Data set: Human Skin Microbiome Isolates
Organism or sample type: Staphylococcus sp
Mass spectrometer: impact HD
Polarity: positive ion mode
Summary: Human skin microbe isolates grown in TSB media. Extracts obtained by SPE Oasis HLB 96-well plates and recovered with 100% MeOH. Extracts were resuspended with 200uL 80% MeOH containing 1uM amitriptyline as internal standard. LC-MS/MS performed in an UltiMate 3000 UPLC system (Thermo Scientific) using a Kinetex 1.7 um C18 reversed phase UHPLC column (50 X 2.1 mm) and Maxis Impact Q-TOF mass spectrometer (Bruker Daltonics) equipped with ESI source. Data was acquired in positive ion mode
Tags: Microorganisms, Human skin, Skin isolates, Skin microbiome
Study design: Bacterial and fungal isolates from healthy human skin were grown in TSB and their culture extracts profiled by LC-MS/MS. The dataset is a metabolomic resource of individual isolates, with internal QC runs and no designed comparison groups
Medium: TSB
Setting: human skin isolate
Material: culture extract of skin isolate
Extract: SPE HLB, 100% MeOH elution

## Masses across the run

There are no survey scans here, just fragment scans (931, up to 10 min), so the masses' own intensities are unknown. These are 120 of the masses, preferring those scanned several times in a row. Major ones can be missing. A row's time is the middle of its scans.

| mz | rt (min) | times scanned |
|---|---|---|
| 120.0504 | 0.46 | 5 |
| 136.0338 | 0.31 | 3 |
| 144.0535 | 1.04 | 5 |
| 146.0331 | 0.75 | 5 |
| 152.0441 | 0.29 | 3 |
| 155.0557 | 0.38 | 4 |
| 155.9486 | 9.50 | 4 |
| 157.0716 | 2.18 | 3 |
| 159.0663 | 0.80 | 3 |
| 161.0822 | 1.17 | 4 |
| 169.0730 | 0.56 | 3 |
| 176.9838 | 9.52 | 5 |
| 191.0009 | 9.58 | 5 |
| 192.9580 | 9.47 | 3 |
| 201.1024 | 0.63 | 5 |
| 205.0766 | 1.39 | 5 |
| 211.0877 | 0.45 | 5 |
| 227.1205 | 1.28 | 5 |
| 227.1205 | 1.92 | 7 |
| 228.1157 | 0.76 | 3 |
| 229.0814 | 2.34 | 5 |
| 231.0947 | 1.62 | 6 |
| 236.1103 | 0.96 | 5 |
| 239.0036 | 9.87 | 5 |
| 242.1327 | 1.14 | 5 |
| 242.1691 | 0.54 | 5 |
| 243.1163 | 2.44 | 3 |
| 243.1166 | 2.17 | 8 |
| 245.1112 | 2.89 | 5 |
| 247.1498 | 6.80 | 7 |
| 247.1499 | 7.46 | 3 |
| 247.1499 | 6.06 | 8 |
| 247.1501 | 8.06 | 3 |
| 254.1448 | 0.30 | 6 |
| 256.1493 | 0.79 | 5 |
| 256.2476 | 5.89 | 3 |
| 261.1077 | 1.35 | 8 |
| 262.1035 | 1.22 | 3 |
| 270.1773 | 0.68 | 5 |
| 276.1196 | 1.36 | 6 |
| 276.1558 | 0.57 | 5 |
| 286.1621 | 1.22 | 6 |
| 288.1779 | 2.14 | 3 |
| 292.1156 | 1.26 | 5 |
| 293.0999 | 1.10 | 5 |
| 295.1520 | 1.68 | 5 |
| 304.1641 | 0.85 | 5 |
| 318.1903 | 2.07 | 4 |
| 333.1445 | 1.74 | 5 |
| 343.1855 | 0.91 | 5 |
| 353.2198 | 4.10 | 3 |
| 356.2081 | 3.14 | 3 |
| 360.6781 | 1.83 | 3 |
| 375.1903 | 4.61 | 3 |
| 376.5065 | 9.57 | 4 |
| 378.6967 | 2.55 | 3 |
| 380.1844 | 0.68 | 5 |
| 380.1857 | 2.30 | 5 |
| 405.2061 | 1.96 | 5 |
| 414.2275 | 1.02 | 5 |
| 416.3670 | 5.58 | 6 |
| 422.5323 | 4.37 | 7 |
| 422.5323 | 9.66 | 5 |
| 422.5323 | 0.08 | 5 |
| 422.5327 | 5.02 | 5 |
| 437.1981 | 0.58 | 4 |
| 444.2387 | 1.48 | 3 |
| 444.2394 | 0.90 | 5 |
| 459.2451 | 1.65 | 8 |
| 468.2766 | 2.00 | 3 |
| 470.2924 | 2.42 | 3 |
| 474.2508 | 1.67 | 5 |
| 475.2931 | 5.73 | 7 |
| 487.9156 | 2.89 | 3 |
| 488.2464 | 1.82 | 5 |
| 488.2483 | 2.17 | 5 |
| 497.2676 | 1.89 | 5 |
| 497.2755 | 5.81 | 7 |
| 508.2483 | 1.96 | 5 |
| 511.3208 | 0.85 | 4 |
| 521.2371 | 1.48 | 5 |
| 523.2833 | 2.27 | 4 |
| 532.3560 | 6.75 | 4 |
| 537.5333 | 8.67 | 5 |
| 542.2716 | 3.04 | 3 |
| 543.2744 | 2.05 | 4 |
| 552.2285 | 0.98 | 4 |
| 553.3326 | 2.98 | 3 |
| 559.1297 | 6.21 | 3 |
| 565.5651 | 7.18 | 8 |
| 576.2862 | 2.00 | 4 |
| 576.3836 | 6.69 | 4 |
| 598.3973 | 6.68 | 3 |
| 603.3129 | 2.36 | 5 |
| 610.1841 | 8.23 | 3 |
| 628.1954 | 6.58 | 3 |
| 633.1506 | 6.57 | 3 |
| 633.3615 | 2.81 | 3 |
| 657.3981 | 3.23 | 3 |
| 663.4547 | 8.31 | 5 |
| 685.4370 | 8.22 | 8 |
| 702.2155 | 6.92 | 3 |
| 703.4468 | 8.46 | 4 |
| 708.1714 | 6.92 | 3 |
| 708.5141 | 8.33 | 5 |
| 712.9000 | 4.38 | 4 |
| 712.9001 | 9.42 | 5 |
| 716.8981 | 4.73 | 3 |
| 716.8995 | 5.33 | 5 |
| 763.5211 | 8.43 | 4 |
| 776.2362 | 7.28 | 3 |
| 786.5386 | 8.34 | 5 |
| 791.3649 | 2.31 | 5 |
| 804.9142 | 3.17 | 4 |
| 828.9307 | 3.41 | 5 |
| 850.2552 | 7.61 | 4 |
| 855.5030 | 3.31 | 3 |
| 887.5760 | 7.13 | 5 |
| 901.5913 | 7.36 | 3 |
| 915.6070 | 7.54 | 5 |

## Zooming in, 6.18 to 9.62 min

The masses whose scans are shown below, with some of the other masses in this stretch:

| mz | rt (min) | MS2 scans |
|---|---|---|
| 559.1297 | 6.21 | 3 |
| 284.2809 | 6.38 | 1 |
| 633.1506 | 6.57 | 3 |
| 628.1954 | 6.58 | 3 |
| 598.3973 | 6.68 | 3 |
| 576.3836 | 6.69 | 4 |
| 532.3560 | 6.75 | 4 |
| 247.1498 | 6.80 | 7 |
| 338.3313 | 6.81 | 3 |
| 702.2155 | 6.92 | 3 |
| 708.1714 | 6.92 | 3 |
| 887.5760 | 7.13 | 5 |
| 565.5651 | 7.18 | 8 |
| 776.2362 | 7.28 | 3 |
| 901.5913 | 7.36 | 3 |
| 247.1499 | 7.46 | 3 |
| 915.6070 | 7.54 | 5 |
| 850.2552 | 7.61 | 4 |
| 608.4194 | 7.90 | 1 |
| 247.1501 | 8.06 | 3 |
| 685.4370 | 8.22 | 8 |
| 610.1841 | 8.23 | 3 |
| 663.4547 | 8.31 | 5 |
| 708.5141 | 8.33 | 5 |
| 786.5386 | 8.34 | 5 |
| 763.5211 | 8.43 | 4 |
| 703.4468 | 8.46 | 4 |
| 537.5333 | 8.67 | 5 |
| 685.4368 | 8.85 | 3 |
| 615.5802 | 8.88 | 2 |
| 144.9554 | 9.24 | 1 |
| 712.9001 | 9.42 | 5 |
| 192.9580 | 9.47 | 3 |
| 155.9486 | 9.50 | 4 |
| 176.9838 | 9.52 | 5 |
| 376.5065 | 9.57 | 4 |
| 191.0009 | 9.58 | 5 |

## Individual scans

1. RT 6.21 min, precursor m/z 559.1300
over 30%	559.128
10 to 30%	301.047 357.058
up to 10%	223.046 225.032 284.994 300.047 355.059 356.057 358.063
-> Ion formula probably C26H25ClN6NaO3S+. A better scan would help confirm this. Estimated probability 0.69.
Structure candidates for C26H25ClN6O3S [M+Na]+, most likely first: N#CCCN(C1CCCC1)S(=O)(=O)c1ccc(Nc2ncc3c(n2)-c2ccc(Cl)cc2NC(=O)C3)cc1 0.08; [C-]#[N+]CCN(C1CCCC1)S(=O)(=O)c1ccc(Nc2ncc3c(n2)-c2ccc(Cl)cc2NC(=O)C3)cc1 0.03; not listed 0.89
Peaks: 300.047 C19H10NOS+; 559.128 C26H25ClN6NaO3S+ precursor

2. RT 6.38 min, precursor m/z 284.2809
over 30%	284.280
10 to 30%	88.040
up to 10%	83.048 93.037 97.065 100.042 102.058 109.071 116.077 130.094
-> No confident match or formula.

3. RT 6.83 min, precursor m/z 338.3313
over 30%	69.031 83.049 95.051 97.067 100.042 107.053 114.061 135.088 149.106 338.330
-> Low-mass fragments fit 83.049 C5H7O+.

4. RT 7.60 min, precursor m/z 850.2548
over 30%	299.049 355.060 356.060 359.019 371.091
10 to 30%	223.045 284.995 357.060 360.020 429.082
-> Ion formula probably C42H44NO18+. Another ion of the same compound would help confirm this. Estimated probability 0.76.
Peaks: 223.045 C7H11O8+; 284.995 C6H7NO12+•; 356.060 C14H14NO10+; 357.060 C18H13O8+; 371.091 C23H15O5+; 429.082 C21H17O10+

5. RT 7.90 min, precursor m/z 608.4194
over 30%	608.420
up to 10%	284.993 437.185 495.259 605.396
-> Ion formula probably C31H64NO6P2+. A better scan would help confirm this.

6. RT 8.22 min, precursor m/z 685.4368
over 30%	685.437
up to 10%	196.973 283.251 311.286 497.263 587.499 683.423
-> The ion is C42H63NaO4P+. Another ion of the same compound would help confirm this.

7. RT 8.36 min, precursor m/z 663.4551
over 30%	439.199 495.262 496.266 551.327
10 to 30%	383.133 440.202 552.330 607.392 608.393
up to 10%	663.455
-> The ion is C42H64O4P+. A better scan would help confirm this.

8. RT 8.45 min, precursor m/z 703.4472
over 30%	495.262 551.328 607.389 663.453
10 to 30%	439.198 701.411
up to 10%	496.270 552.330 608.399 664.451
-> Ion formula probably C42H65NaO5P+. Estimated probability 0.87.
Peaks: 495.262 C28H41NaO4P+; 551.328 C34H48O4P+

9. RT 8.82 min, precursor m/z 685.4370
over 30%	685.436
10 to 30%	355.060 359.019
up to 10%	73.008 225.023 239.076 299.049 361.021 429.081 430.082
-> Ion formula probably C42H63NaO4P+. Another ion of the same compound would help confirm this.

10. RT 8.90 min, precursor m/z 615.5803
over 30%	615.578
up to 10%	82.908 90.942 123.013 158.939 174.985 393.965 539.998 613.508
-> Reads as inorganic or metal-containing ion. Estimated probability 0.65.

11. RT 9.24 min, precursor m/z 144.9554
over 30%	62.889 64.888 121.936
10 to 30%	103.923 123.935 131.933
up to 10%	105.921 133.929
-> Reads as inorganic or metal-containing ion. Estimated probability 0.80.

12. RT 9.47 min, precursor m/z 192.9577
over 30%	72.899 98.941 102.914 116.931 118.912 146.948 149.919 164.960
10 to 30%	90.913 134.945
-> Reads as inorganic or metal-containing ion. Estimated probability 0.80.

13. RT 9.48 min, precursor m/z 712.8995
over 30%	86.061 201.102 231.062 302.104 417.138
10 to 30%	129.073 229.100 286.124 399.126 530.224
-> Low-mass fragments fit 86.061 C4H8NO+.

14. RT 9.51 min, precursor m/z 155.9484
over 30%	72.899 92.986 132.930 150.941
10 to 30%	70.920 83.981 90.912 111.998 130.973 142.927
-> Reads as inorganic or metal-containing ion. Estimated probability 0.80.

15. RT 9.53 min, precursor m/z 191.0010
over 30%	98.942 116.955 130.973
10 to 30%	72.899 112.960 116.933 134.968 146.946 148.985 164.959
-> Reads as inorganic or metal-containing ion. Estimated probability 0.80.

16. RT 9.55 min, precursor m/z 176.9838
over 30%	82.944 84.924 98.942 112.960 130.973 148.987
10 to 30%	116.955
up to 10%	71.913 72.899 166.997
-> Reads as inorganic or metal-containing ion. Estimated probability 0.80.

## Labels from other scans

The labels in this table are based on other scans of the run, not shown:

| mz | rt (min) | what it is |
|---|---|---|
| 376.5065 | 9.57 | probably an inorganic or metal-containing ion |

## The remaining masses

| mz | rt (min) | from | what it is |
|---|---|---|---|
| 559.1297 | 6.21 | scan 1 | tentatively C26H25ClN6NaO3S+ |
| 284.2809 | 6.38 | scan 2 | unlabelled |
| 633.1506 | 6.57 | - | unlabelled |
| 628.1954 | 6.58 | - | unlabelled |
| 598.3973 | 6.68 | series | likely a PEG-type polymer or detergent, one of a series with steps of C2H4O |
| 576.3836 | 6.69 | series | likely a PEG-type polymer or detergent, one of a series with steps of C2H4O |
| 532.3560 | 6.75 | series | likely a PEG-type polymer or detergent, one of a series with steps of C2H4O |
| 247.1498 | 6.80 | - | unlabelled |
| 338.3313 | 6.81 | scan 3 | unlabelled |
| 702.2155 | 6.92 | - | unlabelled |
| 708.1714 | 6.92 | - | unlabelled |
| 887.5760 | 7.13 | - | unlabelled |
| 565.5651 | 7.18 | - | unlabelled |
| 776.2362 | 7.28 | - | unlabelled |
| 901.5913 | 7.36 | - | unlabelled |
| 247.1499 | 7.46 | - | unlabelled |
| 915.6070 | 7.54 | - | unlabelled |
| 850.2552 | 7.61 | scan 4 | tentatively C42H44NO18+ |
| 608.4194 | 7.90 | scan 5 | tentatively C31H64NO6P2+ |
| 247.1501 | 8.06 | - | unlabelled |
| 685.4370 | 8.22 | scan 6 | probably C42H63NaO4P+ |
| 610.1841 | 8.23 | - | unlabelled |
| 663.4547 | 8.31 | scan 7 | probably C42H64O4P+ |
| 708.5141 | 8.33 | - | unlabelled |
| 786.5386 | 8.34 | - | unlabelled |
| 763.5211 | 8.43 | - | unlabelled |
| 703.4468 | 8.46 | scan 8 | tentatively C42H65NaO5P+ |
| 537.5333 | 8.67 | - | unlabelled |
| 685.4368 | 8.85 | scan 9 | tentatively C42H63NaO4P+ |
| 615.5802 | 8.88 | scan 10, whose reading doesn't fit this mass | unlabelled |
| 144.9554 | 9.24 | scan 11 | probably an inorganic or metal-containing ion |
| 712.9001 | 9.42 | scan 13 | unlabelled |
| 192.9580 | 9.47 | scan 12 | probably an inorganic or metal-containing ion |
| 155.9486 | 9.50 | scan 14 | probably an inorganic or metal-containing ion |
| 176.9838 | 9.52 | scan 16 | probably an inorganic or metal-containing ion |
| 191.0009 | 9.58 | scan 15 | probably an inorganic or metal-containing ion |